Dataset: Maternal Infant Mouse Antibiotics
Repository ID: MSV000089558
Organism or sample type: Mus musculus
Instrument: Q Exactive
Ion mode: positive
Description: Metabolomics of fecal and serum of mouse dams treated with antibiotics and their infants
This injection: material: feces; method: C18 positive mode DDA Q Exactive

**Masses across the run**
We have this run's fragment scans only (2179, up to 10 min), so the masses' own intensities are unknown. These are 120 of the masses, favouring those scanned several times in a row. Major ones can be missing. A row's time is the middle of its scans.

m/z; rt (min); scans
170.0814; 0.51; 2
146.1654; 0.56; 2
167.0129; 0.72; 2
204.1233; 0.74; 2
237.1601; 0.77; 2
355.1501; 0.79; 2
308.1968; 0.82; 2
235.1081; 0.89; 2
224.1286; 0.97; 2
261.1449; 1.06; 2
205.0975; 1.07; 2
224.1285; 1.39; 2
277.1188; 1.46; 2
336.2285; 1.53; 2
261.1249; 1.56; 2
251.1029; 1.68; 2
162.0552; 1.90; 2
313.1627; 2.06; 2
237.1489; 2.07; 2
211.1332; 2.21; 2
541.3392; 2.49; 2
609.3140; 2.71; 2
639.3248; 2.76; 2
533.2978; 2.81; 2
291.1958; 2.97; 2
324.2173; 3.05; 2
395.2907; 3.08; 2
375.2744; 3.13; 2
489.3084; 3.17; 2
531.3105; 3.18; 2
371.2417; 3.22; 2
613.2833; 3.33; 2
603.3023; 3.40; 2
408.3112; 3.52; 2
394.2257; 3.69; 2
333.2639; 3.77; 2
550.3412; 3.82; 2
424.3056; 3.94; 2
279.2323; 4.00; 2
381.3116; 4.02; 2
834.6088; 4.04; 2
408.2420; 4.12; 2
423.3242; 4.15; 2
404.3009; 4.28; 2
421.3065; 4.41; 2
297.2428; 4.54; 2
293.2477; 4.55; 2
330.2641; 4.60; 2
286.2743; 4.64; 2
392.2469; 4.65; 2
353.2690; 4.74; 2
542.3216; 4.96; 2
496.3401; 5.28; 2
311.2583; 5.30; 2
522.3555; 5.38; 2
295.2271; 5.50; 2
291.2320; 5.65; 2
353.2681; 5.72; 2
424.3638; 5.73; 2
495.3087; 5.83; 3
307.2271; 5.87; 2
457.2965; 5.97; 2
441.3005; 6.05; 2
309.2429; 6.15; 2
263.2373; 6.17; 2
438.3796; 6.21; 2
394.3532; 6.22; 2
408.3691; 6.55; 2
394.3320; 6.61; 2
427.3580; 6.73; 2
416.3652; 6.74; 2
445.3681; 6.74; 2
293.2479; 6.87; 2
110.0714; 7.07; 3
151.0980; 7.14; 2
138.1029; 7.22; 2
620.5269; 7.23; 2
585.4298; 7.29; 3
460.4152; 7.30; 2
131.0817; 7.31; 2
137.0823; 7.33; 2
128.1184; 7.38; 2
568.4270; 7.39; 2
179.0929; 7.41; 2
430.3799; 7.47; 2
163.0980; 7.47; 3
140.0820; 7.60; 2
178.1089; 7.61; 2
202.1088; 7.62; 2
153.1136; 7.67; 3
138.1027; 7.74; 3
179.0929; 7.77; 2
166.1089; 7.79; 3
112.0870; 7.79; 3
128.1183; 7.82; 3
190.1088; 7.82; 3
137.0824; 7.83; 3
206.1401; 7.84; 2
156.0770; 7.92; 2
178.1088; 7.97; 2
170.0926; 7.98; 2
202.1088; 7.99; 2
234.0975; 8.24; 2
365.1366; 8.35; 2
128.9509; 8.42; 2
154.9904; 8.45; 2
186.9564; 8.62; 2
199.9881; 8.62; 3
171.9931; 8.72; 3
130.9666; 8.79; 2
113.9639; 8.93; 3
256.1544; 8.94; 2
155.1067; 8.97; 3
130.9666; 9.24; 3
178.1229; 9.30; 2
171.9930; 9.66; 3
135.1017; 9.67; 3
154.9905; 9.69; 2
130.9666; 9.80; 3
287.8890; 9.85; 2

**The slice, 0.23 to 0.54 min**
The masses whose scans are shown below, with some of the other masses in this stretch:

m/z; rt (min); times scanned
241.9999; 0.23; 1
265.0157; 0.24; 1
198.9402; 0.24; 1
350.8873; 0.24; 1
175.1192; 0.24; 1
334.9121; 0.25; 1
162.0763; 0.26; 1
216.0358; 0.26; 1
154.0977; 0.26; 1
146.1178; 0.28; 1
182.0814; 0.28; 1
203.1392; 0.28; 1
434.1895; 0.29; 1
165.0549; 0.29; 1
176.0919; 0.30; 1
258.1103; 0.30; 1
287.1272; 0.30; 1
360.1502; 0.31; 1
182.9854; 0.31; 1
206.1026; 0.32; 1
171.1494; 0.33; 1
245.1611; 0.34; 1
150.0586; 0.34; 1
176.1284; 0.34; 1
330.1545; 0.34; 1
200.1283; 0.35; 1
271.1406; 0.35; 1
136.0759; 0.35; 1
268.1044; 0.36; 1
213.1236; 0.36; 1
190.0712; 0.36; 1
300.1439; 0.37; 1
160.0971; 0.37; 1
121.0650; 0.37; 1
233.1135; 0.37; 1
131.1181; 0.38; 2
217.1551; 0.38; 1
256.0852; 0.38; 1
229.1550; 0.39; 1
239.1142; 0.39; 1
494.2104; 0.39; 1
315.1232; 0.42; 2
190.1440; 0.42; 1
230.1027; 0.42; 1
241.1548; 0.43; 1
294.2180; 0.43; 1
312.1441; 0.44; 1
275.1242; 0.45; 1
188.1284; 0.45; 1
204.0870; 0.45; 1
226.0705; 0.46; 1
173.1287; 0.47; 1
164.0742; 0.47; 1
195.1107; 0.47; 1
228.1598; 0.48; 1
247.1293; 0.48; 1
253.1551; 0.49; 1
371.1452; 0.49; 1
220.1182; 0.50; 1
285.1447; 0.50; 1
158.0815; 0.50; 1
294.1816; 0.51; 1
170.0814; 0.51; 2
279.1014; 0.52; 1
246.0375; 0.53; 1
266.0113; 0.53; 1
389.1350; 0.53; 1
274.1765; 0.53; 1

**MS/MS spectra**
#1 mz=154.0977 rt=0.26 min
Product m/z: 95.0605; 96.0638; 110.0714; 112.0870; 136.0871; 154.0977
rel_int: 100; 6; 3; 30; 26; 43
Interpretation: Likely N-Acetylhistamine, CC(=O)NCCc1c[nH]cn1 (C7H11N3O, [M+H]+).
Chance of each structure for C7H11N3O [M+H]+:
N-Acetylhistamine, CC(=O)NCCc1c[nH]cn1 88%
not listed 12%
Peak formulas, by exact mass:
m/z 95.0605 C5H7N2+ (*CCc1c[nH]cn1)
m/z 112.0870 C5H10N3+ (C2H2O lost)
m/z 136.0871 C7H10N3+ (H2O lost)
m/z 154.0977 C7H12N3O+ (precursor)

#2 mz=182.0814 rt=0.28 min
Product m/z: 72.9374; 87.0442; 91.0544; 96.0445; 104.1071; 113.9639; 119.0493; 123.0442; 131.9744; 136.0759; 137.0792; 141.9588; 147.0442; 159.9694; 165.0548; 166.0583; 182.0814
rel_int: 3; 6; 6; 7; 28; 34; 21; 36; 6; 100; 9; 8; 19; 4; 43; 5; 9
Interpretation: Level 3: C9H11NO3 | [M+H]+ | Tyrosine or isomer | NC(Cc1ccc(O)cc1)C(=O)O.
Peak formulas, by exact mass:
m/z 91.0544 C7H7+ (C2H5NO3 lost)
m/z 119.0493 C8H7O+ (CH5NO2 lost)
m/z 123.0442 C7H7O2+ (C2H5NO lost)
m/z 136.0759 C8H10NO+ (CH2O2 lost)
m/z 147.0442 C9H7O2+ (H2O + NH3 lost)
m/z 165.0548 C9H9O3+ (NH3 lost)
m/z 182.0814 C9H12NO3+ (precursor)

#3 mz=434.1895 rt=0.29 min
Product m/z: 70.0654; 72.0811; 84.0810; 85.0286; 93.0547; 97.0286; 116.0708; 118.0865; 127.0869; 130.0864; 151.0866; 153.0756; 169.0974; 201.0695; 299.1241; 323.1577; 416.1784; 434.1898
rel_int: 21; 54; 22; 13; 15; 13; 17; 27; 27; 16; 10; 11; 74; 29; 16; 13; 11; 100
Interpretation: Tentative composition C17H32N5O4S2+. A better scan would help confirm this.
Peak formulas, by exact mass:
m/z 70.0654 C4H8N+
m/z 72.0811 C4H10N+
m/z 84.0810 C5H10N+
m/z 85.0286 C4H5O2+
m/z 93.0547 C3H9O3+
m/z 97.0286 C5H5O2+
m/z 116.0708 C5H10NO2+
m/z 118.0865 C5H12NO2+
m/z 127.0869 C6H11N2O+
m/z 130.0864 C6H12NO2+
m/z 151.0866 C8H11N2O+
m/z 169.0974 C8H13N2O2+
m/z 323.1577 C12H27N4O2S2+ (C5H5NO2 lost)
m/z 416.1784 C17H30N5O3S2+ (H2O lost)
m/z 434.1898 C17H32N5O4S2+ (precursor)

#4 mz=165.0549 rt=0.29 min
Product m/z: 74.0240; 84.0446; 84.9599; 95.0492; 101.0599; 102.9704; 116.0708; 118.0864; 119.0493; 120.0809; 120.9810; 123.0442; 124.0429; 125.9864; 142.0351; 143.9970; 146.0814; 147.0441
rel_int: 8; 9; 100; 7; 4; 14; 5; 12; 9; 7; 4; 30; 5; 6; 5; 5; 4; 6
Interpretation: Appears at about the same time as scan 2, and together they fit one molecule, C9H11NO3, as [M+H]+ there and [M+H-NH3]+ here. The ion is then C9H9O3+.

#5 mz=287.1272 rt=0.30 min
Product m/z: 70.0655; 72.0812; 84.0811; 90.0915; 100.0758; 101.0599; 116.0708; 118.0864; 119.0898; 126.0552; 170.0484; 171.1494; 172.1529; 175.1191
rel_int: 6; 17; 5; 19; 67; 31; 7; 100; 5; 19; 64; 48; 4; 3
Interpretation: By mass alone: 171.1494 C9H19N2O+, 126.0552 C6H8NO2+, 118.0864 C5H12NO2+, 116.0708 C5H10NO2+, 101.0599 C5H9O2+, 100.0758 C5H10NO+, 90.0915 C4H12NO+, 84.0811 C5H10N+, 72.0812 C4H10N+, 70.0655 C4H8N+. Tentative formulas, best first: C12H20ClN4O2+, score 0.20.

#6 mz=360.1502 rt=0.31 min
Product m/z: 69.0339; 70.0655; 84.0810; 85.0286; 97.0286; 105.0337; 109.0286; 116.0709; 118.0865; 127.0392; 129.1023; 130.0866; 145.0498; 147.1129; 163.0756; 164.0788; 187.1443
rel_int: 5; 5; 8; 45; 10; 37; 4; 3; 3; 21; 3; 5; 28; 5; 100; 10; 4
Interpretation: Ion C12H26NO11+, likely [M+NH4]+ of C12H22O11; structure open.
Peak formulas, by exact mass:
m/z 69.0339 C4H5O+
m/z 85.0286 C4H5O2+
m/z 97.0286 C5H5O2+
m/z 105.0337 C7H5O+
m/z 109.0286 C6H5O2+
m/z 127.0392 C6H7O3+
m/z 145.0498 C6H9O4+
m/z 163.0756 C10H11O2+

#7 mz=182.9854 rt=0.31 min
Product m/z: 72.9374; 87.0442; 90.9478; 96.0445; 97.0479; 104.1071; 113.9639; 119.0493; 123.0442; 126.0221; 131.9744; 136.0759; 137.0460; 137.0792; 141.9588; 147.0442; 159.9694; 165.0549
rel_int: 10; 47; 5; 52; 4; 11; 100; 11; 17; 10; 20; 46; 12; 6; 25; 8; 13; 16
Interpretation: Likely iron adduct ion: FeC5H7N2O2+. A better scan would help confirm this.

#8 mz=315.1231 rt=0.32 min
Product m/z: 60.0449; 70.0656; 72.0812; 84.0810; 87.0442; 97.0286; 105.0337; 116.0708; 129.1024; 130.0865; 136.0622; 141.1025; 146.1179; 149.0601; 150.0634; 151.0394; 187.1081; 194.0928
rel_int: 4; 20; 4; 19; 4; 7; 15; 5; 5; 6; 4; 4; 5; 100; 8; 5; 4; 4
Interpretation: By mass alone: 146.1179 C7H16NO2+, 130.0865 C6H12NO2+, 129.1024 C6H13N2O+, 97.0286 C5H5O2+, 84.0810 C5H10N+, 70.0656 C4H8N+. Commonly read as 84.0810 (lysine or pipecolate immonium), 70.0656 (proline immonium), though other structures fit.

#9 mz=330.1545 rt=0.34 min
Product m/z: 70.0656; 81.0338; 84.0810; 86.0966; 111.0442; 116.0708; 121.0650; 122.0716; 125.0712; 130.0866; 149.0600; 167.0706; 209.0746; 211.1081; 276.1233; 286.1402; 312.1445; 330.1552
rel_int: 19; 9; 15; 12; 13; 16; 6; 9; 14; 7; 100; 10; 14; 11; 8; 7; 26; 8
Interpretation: Tentative composition C15H24NO7+.
Peak formulas, by exact mass:
m/z 70.0656 C4H8N+
m/z 81.0338 C5H5O+
m/z 84.0810 C5H10N+
m/z 86.0966 C5H12N+
m/z 111.0442 C6H7O2+
m/z 116.0708 C5H10NO2+
m/z 121.0650 C8H9O+
m/z 130.0866 C6H12NO2+
m/z 149.0600 C9H9O2+ (C6H15NO5 lost)
m/z 167.0706 C9H11O3+ (C6H13NO4 lost)
m/z 276.1233 C15H18NO4+ (3 H2O lost)
m/z 312.1445 C15H22NO6+ (H2O lost)
m/z 330.1552 C15H24NO7+ (precursor)

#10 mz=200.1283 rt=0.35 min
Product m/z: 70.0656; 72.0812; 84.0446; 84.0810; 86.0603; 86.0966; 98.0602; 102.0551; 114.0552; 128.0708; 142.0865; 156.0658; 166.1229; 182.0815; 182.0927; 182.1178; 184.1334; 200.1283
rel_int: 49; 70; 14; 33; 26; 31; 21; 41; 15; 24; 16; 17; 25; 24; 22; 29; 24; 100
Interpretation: Ion formula C10H18NO3+; adduct and structure open.
Peak formulas, by exact mass:
m/z 70.0656 C4H8N+ (C6H10O3 lost)
m/z 72.0812 C4H10N+ (C6H8O3 lost)
m/z 84.0446 C4H6NO+ (C6H12O2 lost)
m/z 84.0810 C5H10N+ (C5H8O3 lost)
m/z 86.0603 C4H8NO+ (C6H10O2 lost)
m/z 86.0966 C5H12N+ (C5H6O3 lost)
m/z 98.0602 C5H8NO+ (C5H10O2 lost)
m/z 102.0551 C4H8NO2+ (C6H10O lost)
m/z 114.0552 C5H8NO2+ (C5H10O lost)
m/z 128.0708 C6H10NO2+ (C4H8O lost)
m/z 142.0865 C7H12NO2+ (C3H6O lost)
m/z 156.0658 C7H10NO3+ (C3H8 lost)
m/z 182.1178 C10H16NO2+ (H2O lost)
m/z 200.1283 C10H18NO3+ (precursor)

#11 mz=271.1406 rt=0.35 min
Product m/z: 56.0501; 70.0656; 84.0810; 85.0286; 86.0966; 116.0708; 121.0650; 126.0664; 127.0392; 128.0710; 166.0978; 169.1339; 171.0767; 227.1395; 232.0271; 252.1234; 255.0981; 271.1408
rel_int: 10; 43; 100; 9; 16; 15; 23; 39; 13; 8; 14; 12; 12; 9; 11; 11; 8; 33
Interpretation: Tentatively CC(=O)NC(CCCNc1nc(O)c(C)[nH]1)C(=O)O (C11H18N4O4, [M+H]+). Likely class: Carboxylic acids and derivatives.
Chance of each structure for C11H18N4O4 [M+H]+:
CC(=O)NC(CCCNc1nc(O)c(C)[nH]1)C(=O)O 69%
not listed 31%
Peak formulas, by exact mass:
m/z 56.0501 C3H6N+
m/z 70.0656 C4H8N+
m/z 84.0810 C5H10N+ (C6H9N3O4 lost)
m/z 85.0286 C4H5O2+ (C7H14N4O2 lost)
m/z 86.0966 C5H12N+ (C6H7N3O4 lost)
m/z 116.0708 C5H10NO2+ (C6H9N3O2 lost)
m/z 121.0650 C8H9O+ (C3H10N4O3 lost)
m/z 126.0664 C5H8N3O+ (C6H11NO3 lost)
m/z 127.0392 C6H7O3+ (C5H12N4O lost)
m/z 166.0978 C8H12N3O+ (C3H7NO3 lost)
m/z 169.1339 C9H17N2O+ (C2H2N2O3 lost)
m/z 171.0767 C7H11N2O3+ (C4H8N2O lost)
m/z 271.1408 C11H19N4O4+ (precursor)

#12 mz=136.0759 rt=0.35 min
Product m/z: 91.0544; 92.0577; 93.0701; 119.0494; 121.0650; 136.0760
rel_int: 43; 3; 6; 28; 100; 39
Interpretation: Ion formula C8H10NO+; adduct and structure open.

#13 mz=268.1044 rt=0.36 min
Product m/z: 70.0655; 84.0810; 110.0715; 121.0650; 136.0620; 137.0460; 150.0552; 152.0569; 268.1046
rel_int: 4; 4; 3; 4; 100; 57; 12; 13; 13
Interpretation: Tentatively Adenosine, Nc1ncnc2c1ncn2C1OC(CO)C(O)C1O (C10H13N5O4, [M+H]+).
Chance of each structure for C10H13N5O4 [M+H]+:
Adenosine, Nc1ncnc2c1ncn2C1OC(CO)C(O)C1O 64%
2'-Deoxyguanosine, N=c1nc(O)c2ncn(C3CC(O)C(CO)O3)c2[nH]1 3%
not listed 33%
Peak formulas, by exact mass:
m/z 70.0655 C4H8N+ (C6H6N4O4 lost)
m/z 136.0620 C5H6N5+ (C5H8O4 lost)
m/z 137.0460 C5H5N4O+ (C5H9NO3 lost)
m/z 150.0552 C8H8NO2+ (C2H6N4O2 lost)
m/z 152.0569 C5H6N5O+ (C5H8O3 lost)
m/z 268.1046 C10H14N5O4+ (precursor)

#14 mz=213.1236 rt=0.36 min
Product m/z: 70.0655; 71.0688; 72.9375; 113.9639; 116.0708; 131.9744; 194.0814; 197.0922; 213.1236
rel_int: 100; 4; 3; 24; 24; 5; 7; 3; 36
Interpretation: Likely Pro-Pro, O=C(O)C1CCCN1C(=O)C1CCCN1 or a close isomer (C10H16N2O3, [M+H]+).
Peak formulas, by exact mass:
m/z 70.0655 C4H8N+ (C6H9NO3 lost)
m/z 116.0708 C5H10NO2+ (C5H7NO lost)
m/z 213.1236 C10H17N2O3+ (precursor)

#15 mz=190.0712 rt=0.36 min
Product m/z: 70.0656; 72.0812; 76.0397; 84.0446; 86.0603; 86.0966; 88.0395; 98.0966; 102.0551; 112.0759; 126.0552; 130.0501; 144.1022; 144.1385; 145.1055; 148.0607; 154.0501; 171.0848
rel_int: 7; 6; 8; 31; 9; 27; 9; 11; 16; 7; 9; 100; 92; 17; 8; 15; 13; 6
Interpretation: [M+H]+ of C7H11NO5; a weak lead is N-acetyl-dl-glutamic acid, CC(=O)NC(CCC(=O)O)C(=O)O or something close to it. Likely class: Carboxylic acids and derivatives.
Chance of each structure for C7H11NO5 [M+H]+:
N-acetyl-dl-glutamic acid, CC(=O)NC(CCC(=O)O)C(=O)O 46%
not listed 54%
Peak formulas, by exact mass:
m/z 70.0656 C4H8N+ (C3H4O5 lost)
m/z 72.0812 C4H10N+ (C3H2O5 lost)
m/z 76.0397 C2H6NO2+ (C5H6O3 lost)
m/z 84.0446 C4H6NO+ (C3H6O4 lost)
m/z 86.0603 C4H8NO+ (C3H4O4 lost)
m/z 88.0395 C3H6NO2+ (C4H6O3 lost)
m/z 102.0551 C4H8NO2+ (C3H4O3 lost)
m/z 112.0759 C6H10NO+ (CH2O4 lost)
m/z 126.0552 C6H8NO2+ (CH2O2 + H2O lost)
m/z 130.0501 C5H8NO3+ (C2H4O2 lost)
m/z 148.0607 C5H10NO4+ (C2H2O lost)
m/z 154.0501 C7H8NO3+ (2 H2O lost)

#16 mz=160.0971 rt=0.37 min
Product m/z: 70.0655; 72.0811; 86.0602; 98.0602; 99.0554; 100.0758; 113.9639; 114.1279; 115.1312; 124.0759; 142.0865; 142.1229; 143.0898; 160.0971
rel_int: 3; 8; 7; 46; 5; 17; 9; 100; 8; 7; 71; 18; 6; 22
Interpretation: Ion C7H14NO3+, likely [M+H]+ of C7H13NO3; structure open.
Chance of each structure for C7H13NO3 [M+H]+:
1-(2,3-dihydroxypropyl)pyrrolidin-2-one, O=C1CCCN1CC(O)CO (in silico) 19%
not listed 81%
Peak formulas, by exact mass:
m/z 72.0811 C4H10N+ (C3H4O3 lost)
m/z 86.0602 C4H8NO+ (C3H6O2 lost)
m/z 98.0602 C5H8NO+ (C2H6O2 lost)
m/z 100.0758 C5H10NO+ (C2H4O2 lost)
m/z 124.0759 C7H10NO+ (2 H2O lost)
m/z 142.0865 C7H12NO2+ (H2O lost)
m/z 160.0971 C7H14NO3+ (precursor)

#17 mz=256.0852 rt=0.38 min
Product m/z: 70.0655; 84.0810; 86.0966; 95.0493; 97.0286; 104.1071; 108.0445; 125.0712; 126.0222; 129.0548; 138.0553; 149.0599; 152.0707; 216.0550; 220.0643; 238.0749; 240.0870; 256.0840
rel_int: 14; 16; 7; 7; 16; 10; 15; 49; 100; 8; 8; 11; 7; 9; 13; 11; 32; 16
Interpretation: Tentatively CC(C)(CO)C(O)C(=O)NCCS(=O)(=O)O (C8H17NO6S, [M+H]+).
Chance of each structure for C8H17NO6S [M+H]+:
CC(C)(CO)C(O)C(=O)NCCS(=O)(=O)O 53%
not listed 47%
Peak formulas, by exact mass:
m/z 70.0655 C4H8N+ (C4H10O6S lost)
m/z 84.0810 C5H10N+ (C3H8O6S lost)
m/z 86.0966 C5H12N+ (C3H6O6S lost)
m/z 95.0493 C6H7O+
m/z 97.0286 C5H5O2+
m/z 104.1071 C5H14NO+ (C3H4O5S lost)
m/z 108.0445 C6H6NO+
m/z 126.0222 C2H8NO3S+ (C6H10O3 lost)
m/z 129.0548 C6H9O3+
m/z 138.0553 C7H8NO2+
m/z 152.0707 C8H10NO2+
m/z 220.0643 C8H14NO4S+ (2 H2O lost)
m/z 238.0749 C8H16NO5S+ (H2O lost)
m/z 256.0840 C8H18NO6S+ (precursor)

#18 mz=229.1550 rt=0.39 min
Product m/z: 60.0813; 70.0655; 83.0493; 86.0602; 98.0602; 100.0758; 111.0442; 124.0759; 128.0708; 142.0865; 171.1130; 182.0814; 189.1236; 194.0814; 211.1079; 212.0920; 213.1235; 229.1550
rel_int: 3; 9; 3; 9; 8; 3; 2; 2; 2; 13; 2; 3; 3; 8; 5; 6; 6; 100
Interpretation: Tentative composition C11H21N2O3+.
Peak formulas, by exact mass:
m/z 60.0813 C3H10N+ (C8H11NO3 lost)
m/z 70.0655 C4H8N+ (C7H13NO3 lost)
m/z 83.0493 C5H7O+ (C6H14N2O2 lost)
m/z 86.0602 C4H8NO+ (C7H13NO2 lost)
m/z 98.0602 C5H8NO+ (C6H13NO2 lost)
m/z 100.0758 C5H10NO+ (C6H11NO2 lost)
m/z 111.0442 C6H7O2+ (C5H14N2O lost)
m/z 124.0759 C7H10NO+ (C4H11NO2 lost)
m/z 128.0708 C6H10NO2+ (C5H11NO lost)
m/z 142.0865 C7H12NO2+ (C4H9NO lost)
m/z 171.1130 C8H15N2O2+ (C3H6O lost)
m/z 189.1236 C8H17N2O3+ (C3H4 lost)
m/z 213.1235 C10H17N2O3+ (CH4 lost)
m/z 229.1550 C11H21N2O3+ (precursor)

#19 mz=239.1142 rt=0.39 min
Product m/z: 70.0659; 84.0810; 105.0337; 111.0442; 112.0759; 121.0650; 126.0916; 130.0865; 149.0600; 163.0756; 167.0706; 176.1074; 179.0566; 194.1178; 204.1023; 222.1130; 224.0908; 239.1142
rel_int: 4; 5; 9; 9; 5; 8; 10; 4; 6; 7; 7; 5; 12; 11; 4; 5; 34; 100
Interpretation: Tentative composition C10H15N4O3+. The call may need more than this one scan.
Peak formulas, by exact mass:
m/z 70.0659 C4H8N+ (C6H7N3O3 lost)
m/z 84.0810 C5H10N+ (C5H5N3O3 lost)
m/z 105.0337 C7H5O+ (C3H10N4O2 lost)
m/z 111.0442 C6H7O2+ (C4H8N4O lost)
m/z 112.0759 C6H10NO+ (C4H5N3O2 lost)
m/z 121.0650 C8H9O+ (C2H6N4O2 lost)
m/z 126.0916 C7H12NO+ (C3H3N3O2 lost)
m/z 130.0865 C6H12NO2+ (C4H3N3O lost)
m/z 179.0566 C7H7N4O2+ (C3H8O lost)
m/z 224.0908 C9H12N4O3+•
m/z 239.1142 C10H15N4O3+ (precursor)

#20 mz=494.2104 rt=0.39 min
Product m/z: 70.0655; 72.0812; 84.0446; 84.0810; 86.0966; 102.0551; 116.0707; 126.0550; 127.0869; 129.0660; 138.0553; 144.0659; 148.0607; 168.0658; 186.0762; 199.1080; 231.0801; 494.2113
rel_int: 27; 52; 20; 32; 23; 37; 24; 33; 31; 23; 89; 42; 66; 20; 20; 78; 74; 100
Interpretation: By mass alone: 168.0658 C8H10NO3+, 148.0607 C5H10NO4+, 144.0659 C6H10NO3+, 138.0553 C7H8NO2+, 129.0660 C5H9N2O2+, 127.0869 C6H11N2O+, 126.0550 C6H8NO2+, 116.0707 C5H10NO2+, 102.0551 C4H8NO2+, 86.0966 C5H12N+, 84.0810 C5H10N+, 84.0446 C4H6NO+, 72.0812 C4H10N+, 70.0655 C4H8N+. Commonly read as 86.0966 (leucine or isoleucine immonium), 84.0810 (lysine or pipecolate immonium), 84.0446 (glutamate or glutamine fragment), though other structures fit.

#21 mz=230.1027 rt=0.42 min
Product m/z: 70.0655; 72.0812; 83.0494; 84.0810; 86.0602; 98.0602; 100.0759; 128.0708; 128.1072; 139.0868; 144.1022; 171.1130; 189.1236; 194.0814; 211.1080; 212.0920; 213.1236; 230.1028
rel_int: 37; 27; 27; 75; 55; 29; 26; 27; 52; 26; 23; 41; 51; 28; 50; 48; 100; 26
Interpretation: Tentative composition C10H16NO5+.
Peak formulas, by exact mass:
m/z 70.0655 C4H8N+ (C6H8O5 lost)
m/z 72.0812 C4H10N+ (C6H6O5 lost)
m/z 83.0494 C5H7O+ (C5H9NO4 lost)
m/z 84.0810 C5H10N+ (C5H6O5 lost)
m/z 86.0602 C4H8NO+ (C6H8O4 lost)
m/z 98.0602 C5H8NO+ (C5H8O4 lost)
m/z 100.0759 C5H10NO+ (C5H6O4 lost)
m/z 128.0708 C6H10NO2+ (C4H6O3 lost)
m/z 128.1072 C7H14NO+ (C3H2O4 lost)
m/z 144.1022 C7H14NO2+ (C3H2O3 lost)
m/z 194.0814 C10H12NO3+ (2 H2O lost)
m/z 212.0920 C10H14NO4+ (H2O lost)
m/z 230.1028 C10H16NO5+ (precursor)

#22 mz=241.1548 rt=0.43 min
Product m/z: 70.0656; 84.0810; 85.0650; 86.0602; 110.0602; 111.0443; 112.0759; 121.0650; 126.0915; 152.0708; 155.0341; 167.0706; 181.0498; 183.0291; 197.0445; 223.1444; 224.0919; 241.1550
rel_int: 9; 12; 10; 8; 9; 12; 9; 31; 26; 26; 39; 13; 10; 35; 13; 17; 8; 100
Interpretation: Ion C12H21N2O3+, likely [M+NH4]+ of C12H17NO3; structure open.
Peak formulas, by exact mass:
m/z 70.0656 C4H8N+ (C8H13NO3 lost)
m/z 84.0810 C5H10N+ (C7H11NO3 lost)
m/z 85.0650 C5H9O+ (C7H12N2O2 lost)
m/z 86.0602 C4H8NO+ (C8H13NO2 lost)
m/z 110.0602 C6H8NO+ (C6H13NO2 lost)
m/z 111.0443 C6H7O2+ (C6H14N2O lost)
m/z 112.0759 C6H10NO+ (C6H11NO2 lost)
m/z 121.0650 C8H9O+ (C4H12N2O2 lost)
m/z 126.0915 C7H12NO+ (C5H9NO2 lost)
m/z 152.0708 C8H10NO2+ (C4H11NO lost)
m/z 167.0706 C9H11O3+ (C3H10N2 lost)
m/z 223.1444 C12H19N2O2+ (H2O lost)
m/z 241.1550 C12H21N2O3+ (precursor)

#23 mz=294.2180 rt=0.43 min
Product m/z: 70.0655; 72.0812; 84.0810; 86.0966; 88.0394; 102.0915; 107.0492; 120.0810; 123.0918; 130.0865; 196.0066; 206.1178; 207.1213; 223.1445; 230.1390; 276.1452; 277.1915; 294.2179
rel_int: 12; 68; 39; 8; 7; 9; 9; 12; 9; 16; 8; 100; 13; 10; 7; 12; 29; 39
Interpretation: Ion formula C16H28N3O2+; adduct and structure open.
Peak formulas, by exact mass:
m/z 70.0655 C4H8N+
m/z 72.0812 C4H10N+
m/z 84.0810 C5H10N+
m/z 86.0966 C5H12N+
m/z 88.0394 C3H6NO2+
m/z 102.0915 C5H12NO+ (C11H16N2O lost)
m/z 107.0492 C7H7O+ (C9H21N3O lost)
m/z 120.0810 C8H10N+ (C8H18N2O2 lost)
m/z 123.0918 C7H11N2+ (C9H17NO2 lost)
m/z 130.0865 C6H12NO2+ (C10H16N2 lost)
m/z 206.1178 C12H16NO2+ (C4H12N2 lost)
m/z 223.1445 C12H19N2O2+ (C4H9N lost)
m/z 277.1915 C16H25N2O2+ (NH3 lost)
m/z 294.2179 C16H28N3O2+ (precursor)

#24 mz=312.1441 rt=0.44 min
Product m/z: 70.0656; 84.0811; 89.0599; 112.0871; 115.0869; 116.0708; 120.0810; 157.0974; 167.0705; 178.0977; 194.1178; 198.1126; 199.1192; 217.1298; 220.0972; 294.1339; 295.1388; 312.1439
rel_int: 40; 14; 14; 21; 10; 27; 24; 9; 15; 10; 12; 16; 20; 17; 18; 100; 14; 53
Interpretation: Ion C15H22NO6+; neutral C15H21NO6, RDBE 6; structure open.
Peak formulas, by exact mass:
m/z 70.0656 C4H8N+
m/z 84.0811 C5H10N+
m/z 89.0599 C4H9O2+
m/z 116.0708 C5H10NO2+ (C10H12O4 lost)
m/z 120.0810 C8H10N+ (C7H12O6 lost)
m/z 167.0705 C9H11O3+ (C6H11NO3 lost)
m/z 194.1178 C11H16NO2+ (C4H6O4 lost)
m/z 198.1126 C10H16NO3+ (C5H6O3 lost)
m/z 220.0972 C12H14NO3+ (C3H8O3 lost)
m/z 294.1339 C15H20NO5+ (H2O lost)
m/z 312.1439 C15H22NO6+ (precursor)

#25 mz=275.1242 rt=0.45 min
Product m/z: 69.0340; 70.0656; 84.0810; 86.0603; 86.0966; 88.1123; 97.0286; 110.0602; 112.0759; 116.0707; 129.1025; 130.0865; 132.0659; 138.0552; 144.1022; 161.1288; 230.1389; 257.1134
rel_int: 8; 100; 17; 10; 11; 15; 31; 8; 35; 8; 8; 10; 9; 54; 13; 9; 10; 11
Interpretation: Ion C11H19N2O6+, likely [M+H]+ of C11H18N2O6; structure open. Likely class: Carboxylic acids and derivatives.
Chance of each structure for C11H18N2O6 [M+H]+:
CC(=O)NCCCC(NC(=O)CCC(=O)O)C(=O)O (in silico) 9%
CC(=O)NC(CCCNC(=O)CCC(=O)O)C(=O)O (in silico) 6%
not listed 85%
Peak formulas, by exact mass:
m/z 69.0340 C4H5O+
m/z 70.0656 C4H8N+
m/z 84.0810 C5H10N+ (C6H9NO6 lost)
m/z 86.0603 C4H8NO+ (C7H11NO5 lost)
m/z 86.0966 C5H12N+ (C6H7NO6 lost)
m/z 88.1123 C5H14N+ (C6H5NO6 lost)
m/z 97.0286 C5H5O2+ (C6H14N2O4 lost)
m/z 110.0602 C6H8NO+ (C5H11NO5 lost)
m/z 112.0759 C6H10NO+ (C5H9NO5 lost)
m/z 116.0707 C5H10NO2+ (C6H9NO4 lost)
m/z 129.1025 C6H13N2O+ (C5H6O5 lost)
m/z 130.0865 C6H12NO2+ (C5H7NO4 lost)
m/z 132.0659 C5H10NO3+ (C6H9NO3 lost)
m/z 138.0552 C7H8NO2+ (C4H11NO4 lost)
m/z 144.1022 C7H14NO2+ (C4H5NO4 lost)
m/z 161.1288 C7H17N2O2+ (C4H2O4 lost)
m/z 257.1134 C11H17N2O5+ (H2O lost)

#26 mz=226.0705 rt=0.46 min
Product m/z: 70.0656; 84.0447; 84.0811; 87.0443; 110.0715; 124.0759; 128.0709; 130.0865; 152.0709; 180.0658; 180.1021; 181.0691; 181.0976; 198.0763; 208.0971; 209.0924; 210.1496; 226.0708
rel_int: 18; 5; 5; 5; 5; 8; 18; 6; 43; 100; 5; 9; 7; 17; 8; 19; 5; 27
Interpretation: Tentative composition C10H12NO5+. A better scan would help confirm this.
Peak formulas, by exact mass:
m/z 70.0656 C4H8N+ (C6H4O5 lost)
m/z 84.0447 C4H6NO+ (C6H6O4 lost)
m/z 87.0443 C4H7O2+ (C6H5NO3 lost)
m/z 124.0759 C7H10NO+ (C3H2O4 lost)
m/z 128.0709 C6H10NO2+ (C4H2O3 lost)
m/z 152.0709 C8H10NO2+ (C2H2O3 lost)
m/z 180.0658 C9H10NO3+ (CH2O2 lost)
m/z 198.0763 C9H12NO4+ (CO lost)
m/z 226.0708 C10H12NO5+ (precursor)

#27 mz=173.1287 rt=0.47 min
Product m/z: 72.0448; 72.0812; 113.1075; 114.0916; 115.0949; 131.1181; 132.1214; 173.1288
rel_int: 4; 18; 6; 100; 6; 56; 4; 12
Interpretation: Neutral formula C8H16N2O2 ([M+H]+); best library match N-(4-acetamidobutyl)acetamide, SMILES C(C)(=O)NCCCCNC(C)=O.
Peak formulas, by exact mass:
m/z 72.0448 C3H6NO+ (C5H11NO lost)
m/z 72.0812 C4H10N+ (C4H7NO2 lost)
m/z 113.1075 C6H13N2+ (C2H4O2 lost)
m/z 114.0916 C6H12NO+ (*CCCCNC(C)=O)
m/z 131.1181 C6H15N2O+ (C2H2O lost)
m/z 173.1288 C8H17N2O2+ (precursor)

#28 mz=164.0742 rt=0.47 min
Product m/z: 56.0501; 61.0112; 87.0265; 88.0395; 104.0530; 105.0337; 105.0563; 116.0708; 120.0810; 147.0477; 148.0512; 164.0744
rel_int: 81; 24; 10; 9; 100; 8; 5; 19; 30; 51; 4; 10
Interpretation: Ion formula C6H14NO2S+; adduct and structure open.
Peak formulas, by exact mass:
m/z 56.0501 C3H6N+ (C3H8O2S lost)
m/z 61.0112 C2H5S+ (C4H9NO2 lost)
m/z 87.0265 C4H7S+ (C2H7NO2 lost)
m/z 88.0395 C3H6NO2+ (C3H8S lost)
m/z 104.0530 C4H10NS+ (C2H4O2 lost)
m/z 116.0708 C5H10NO2+ (CH4S lost)
m/z 147.0477 C6H11O2S+ (NH3 lost)
m/z 164.0744 C6H14NO2S+ (precursor)

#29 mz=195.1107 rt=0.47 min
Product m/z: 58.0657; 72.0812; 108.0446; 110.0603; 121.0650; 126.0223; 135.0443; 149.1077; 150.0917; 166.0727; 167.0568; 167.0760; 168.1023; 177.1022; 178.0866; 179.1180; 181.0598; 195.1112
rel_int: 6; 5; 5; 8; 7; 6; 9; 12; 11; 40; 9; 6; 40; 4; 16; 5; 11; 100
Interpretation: Comes out with scan 27, and together they fit one molecule, C8H16N2O2, as [M+H]+ there and [M+Na]+ here. The ion is then C8H16N2NaO2+.

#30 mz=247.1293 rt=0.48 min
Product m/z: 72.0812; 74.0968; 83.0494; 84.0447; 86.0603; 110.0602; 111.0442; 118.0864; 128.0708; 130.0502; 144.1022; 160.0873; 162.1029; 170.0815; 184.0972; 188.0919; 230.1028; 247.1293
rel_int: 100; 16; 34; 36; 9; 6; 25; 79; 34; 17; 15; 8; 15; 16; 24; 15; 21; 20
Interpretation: Ion C10H19N2O5+, likely [M+H]+ of C10H18N2O5; structure open. A better scan would help confirm this.
Chance of each structure for C10H18N2O5 [M+H]+:
gamma-glutamylvaline, CC(C)C(NC(=O)CCC(N)C(=O)O)C(=O)O 9%
2-amino-5-[[(1S)-1-carboxybutyl]amino]-5-oxopentanoic acid, CCCC(NC(=O)CCC(N)C(=O)O)C(=O)O 7%
not listed 84%
Peak formulas, by exact mass:
m/z 72.0812 C4H10N+ (C6H9NO5 lost)
m/z 74.0968 C4H12N+ (C6H7NO5 lost)
m/z 83.0494 C5H7O+ (C5H12N2O4 lost)
m/z 84.0447 C4H6NO+ (C6H13NO4 lost)
m/z 86.0603 C4H8NO+ (C6H11NO4 lost)
m/z 110.0602 C6H8NO+ (C4H11NO4 lost)
m/z 111.0442 C6H7O2+ (C4H12N2O3 lost)
m/z 118.0864 C5H12NO2+ (C5H7NO3 lost)
m/z 128.0708 C6H10NO2+ (C4H9NO3 lost)
m/z 130.0502 C5H8NO3+ (C5H11NO2 lost)
m/z 144.1022 C7H14NO2+ (C3H5NO3 lost)
m/z 170.0815 C8H12NO3+ (C2H7NO2 lost)
m/z 184.0972 C9H14NO3+ (CH5NO2 lost)
m/z 188.0919 C8H14NO4+ (C2H5NO lost)
m/z 230.1028 C10H16NO5+ (NH3 lost)
m/z 247.1293 C10H19N2O5+ (precursor)

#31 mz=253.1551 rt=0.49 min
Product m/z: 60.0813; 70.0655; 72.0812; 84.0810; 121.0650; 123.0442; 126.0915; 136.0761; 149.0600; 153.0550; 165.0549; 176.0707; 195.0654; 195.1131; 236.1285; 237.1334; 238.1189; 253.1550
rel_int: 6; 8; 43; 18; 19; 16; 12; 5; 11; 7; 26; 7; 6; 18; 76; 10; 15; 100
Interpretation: Likely N-(4-aminobutyl)-3-(3,4-dihydroxyphenyl)propanimidic acid, NCCCCNC(=O)CCc1ccc(O)c(O)c1 (C13H20N2O3, [M+H]+).
Chance of each structure for C13H20N2O3 [M+H]+:
N-(4-aminobutyl)-3-(3,4-dihydroxyphenyl)propanimidic acid, NCCCCNC(=O)CCc1ccc(O)c(O)c1 71%
not listed 29%
Peak formulas, by exact mass:
m/z 60.0813 C3H10N+ (C10H11NO3 lost)
m/z 70.0655 C4H8N+ (C9H13NO3 lost)
m/z 72.0812 C4H10N+ (*CCCCN)
m/z 84.0810 C5H10N+ (C8H11NO3 lost)
m/z 121.0650 C8H9O+ (C5H12N2O2 lost)
m/z 123.0442 C7H7O2+ (*Cc1ccc(O)c(O)c1)
m/z 126.0915 C7H12NO+ (C6H9NO2 lost)
m/z 136.0761 C8H10NO+ (C5H11NO2 lost)
m/z 149.0600 C9H9O2+ (C4H12N2O lost)
m/z 153.0550 C8H9O3+ (C5H12N2 lost)
m/z 165.0549 C9H9O3+ (*C(=O)CCc1ccc(O)c(O)c1)
m/z 176.0707 C10H10NO2+
m/z 195.1131 C10H15N2O2+ (C3H6O lost)
m/z 236.1285 C13H18NO3+ (NH3 lost)
m/z 253.1550 C13H21N2O3+ (precursor)

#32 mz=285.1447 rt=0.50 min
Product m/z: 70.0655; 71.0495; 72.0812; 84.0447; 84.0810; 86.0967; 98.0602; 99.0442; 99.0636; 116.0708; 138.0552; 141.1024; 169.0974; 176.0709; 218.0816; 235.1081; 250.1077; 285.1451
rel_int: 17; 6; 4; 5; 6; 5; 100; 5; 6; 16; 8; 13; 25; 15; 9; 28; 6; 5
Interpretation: Tentative composition C13H21N2O5+.
Peak formulas, by exact mass:
m/z 70.0655 C4H8N+
m/z 71.0495 C4H7O+
m/z 72.0812 C4H10N+
m/z 84.0447 C4H6NO+
m/z 84.0810 C5H10N+
m/z 86.0967 C5H12N+ (C8H9NO5 lost)
m/z 98.0602 C5H8NO+ (C8H13NO4 lost)
m/z 99.0442 C5H7O2+ (C8H14N2O3 lost)
m/z 116.0708 C5H10NO2+ (C8H11NO3 lost)
m/z 138.0552 C7H8NO2+ (C6H13NO3 lost)
m/z 141.1024 C7H13N2O+ (C6H8O4 lost)
m/z 169.0974 C8H13N2O2+ (C5H8O3 lost)
m/z 176.0709 C10H10NO2+
m/z 218.0816 C12H12NO3+
m/z 235.1081 C12H15N2O3+
m/z 250.1077 C13H16NO4+ (H2O + NH3 lost)
m/z 285.1451 C13H21N2O5+ (precursor)

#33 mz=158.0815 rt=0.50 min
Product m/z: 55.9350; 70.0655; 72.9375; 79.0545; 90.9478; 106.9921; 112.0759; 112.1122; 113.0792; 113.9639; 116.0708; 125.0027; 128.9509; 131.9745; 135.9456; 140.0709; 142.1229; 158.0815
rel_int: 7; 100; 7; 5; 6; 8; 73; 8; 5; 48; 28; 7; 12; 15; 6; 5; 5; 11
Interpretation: Likely N-acetylproline, CC(=O)N1CCCC1C(=O)O (C7H11NO3, [M+H]+).
Chance of each structure for C7H11NO3 [M+H]+:
N-acetylproline, CC(=O)N1CCCC1C(=O)O 71%
not listed 29%
Peak formulas, by exact mass:
m/z 70.0655 C4H8N+ pyrrolinium (proline/pyrrolidine immonium)
m/z 79.0545 C6H7+ (CH5NO3 lost)
m/z 112.0759 C6H10NO+ (CH2O2 lost)
m/z 116.0708 C5H10NO2+ (C2H2O lost)
m/z 140.0709 C7H10NO2+ (H2O lost)
m/z 158.0815 C7H12NO3+ (precursor)

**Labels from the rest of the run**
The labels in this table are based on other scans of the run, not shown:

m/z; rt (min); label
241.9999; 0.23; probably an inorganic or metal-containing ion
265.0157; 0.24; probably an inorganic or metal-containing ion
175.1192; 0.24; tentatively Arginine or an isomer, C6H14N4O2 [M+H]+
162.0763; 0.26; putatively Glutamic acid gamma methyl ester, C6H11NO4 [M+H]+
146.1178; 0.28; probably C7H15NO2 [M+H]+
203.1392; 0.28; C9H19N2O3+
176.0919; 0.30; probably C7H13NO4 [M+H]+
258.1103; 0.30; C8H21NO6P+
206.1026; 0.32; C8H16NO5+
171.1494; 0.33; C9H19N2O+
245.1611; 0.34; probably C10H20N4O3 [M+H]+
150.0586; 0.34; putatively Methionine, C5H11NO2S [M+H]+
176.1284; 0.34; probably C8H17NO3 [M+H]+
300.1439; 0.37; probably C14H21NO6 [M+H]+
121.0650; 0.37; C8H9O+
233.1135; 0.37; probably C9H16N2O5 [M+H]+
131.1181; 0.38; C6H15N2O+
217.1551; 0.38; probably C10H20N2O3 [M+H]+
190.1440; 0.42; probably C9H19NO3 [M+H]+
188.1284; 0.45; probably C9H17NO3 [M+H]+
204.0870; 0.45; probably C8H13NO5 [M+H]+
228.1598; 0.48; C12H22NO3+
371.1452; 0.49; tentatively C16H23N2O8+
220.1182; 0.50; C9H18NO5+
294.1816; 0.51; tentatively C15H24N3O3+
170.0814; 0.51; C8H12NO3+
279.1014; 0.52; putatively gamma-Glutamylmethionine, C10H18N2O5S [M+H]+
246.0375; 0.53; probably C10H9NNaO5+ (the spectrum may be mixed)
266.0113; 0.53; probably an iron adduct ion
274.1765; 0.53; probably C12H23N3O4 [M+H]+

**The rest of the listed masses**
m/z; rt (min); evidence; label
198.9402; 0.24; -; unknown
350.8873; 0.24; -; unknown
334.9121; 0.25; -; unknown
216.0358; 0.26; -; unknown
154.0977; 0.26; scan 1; likely N-Acetylhistamine, C7H11N3O [M+H]+
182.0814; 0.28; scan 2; tentatively Tyrosine or an isomer, C9H11NO3 [M+H]+
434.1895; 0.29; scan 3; tentatively C17H32N5O4S2+
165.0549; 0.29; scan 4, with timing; probably [M+H-NH3]+ of the molecule that gives 182.0814 (tentatively Tyrosine or an isomer)
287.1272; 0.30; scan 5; unknown
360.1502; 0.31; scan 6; probably C12H22O11 [M+NH4]+
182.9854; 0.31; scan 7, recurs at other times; probably an iron adduct ion (perhaps background, or a peak's tail)
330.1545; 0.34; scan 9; tentatively C15H24NO7+
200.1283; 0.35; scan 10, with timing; probably [M+H-NH3]+ of the molecule that gives 217.1551 (C10H20N2O3)
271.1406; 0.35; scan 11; tentatively CC(=O)NC(CCCNc1nc(O)c(C)[nH]1)C(=O)O, C11H18N4O4 [M+H]+
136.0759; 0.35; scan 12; probably C8H10NO+
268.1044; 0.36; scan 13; tentatively Adenosine, C10H13N5O4 [M+H]+
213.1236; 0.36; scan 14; likely Pro-Pro or an isomer, C10H16N2O3 [M+H]+
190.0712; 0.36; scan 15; tentatively N-acetyl-dl-glutamic acid or an isomer, C7H11NO5 [M+H]+
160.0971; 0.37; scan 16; probably C7H13NO3 [M+H]+
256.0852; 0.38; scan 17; tentatively CC(C)(CO)C(O)C(=O)NCCS(=O)(=O)O, C8H17NO6S [M+H]+
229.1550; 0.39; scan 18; tentatively C11H21N2O3+
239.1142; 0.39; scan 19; tentatively C10H15N4O3+
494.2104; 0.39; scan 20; unknown
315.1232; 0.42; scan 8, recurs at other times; unknown (perhaps background, or a peak's tail)
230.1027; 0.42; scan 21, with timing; probably [M+H-NH3]+ of the molecule that gives 247.1293 (C10H18N2O5)
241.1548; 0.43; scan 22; probably C12H17NO3 [M+NH4]+
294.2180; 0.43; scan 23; C16H28N3O2+
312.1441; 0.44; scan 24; C15H22NO6+
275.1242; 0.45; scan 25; probably C11H18N2O6 [M+H]+
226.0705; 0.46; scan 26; tentatively C10H12NO5+
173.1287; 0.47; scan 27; putatively N-(4-acetamidobutyl)acetamide, C8H16N2O2 [M+H]+
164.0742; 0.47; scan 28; C6H14NO2S+
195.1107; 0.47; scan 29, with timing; probably [M+Na]+ of the molecule that gives 173.1287 (putatively N-(4-acetamidobutyl)acetamide)
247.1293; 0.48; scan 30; probably C10H18N2O5 [M+H]+
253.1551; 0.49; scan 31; likely N-(4-aminobutyl)-3-(3,4-dihydroxyphenyl)propanimidic acid, C13H20N2O3 [M+H]+
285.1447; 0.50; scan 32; tentatively C13H21N2O5+
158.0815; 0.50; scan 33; likely N-acetylproline, C7H11NO3 [M+H]+
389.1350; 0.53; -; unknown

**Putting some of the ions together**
- At 0.28 min, 2 masses probably come from one molecule, tentatively Tyrosine or an isomer (C9H11NO3): 182.0814 [M+H]+ and 165.0549 [M+H-NH3]+.
- At 0.38 min, 2 masses probably come from one molecule, C10H20N2O3: 217.1551 [M+H]+ and 200.1283 [M+H-NH3]+.
- At 0.47 min, 2 masses probably come from one molecule, putatively N-(4-acetamidobutyl)acetamide (C8H16N2O2): 173.1287 [M+H]+ and 195.1107 [M+Na]+.
- At 0.48 min, 2 masses probably come from one molecule, C10H18N2O5: 247.1293 [M+H]+ and 230.1027 [M+H-NH3]+.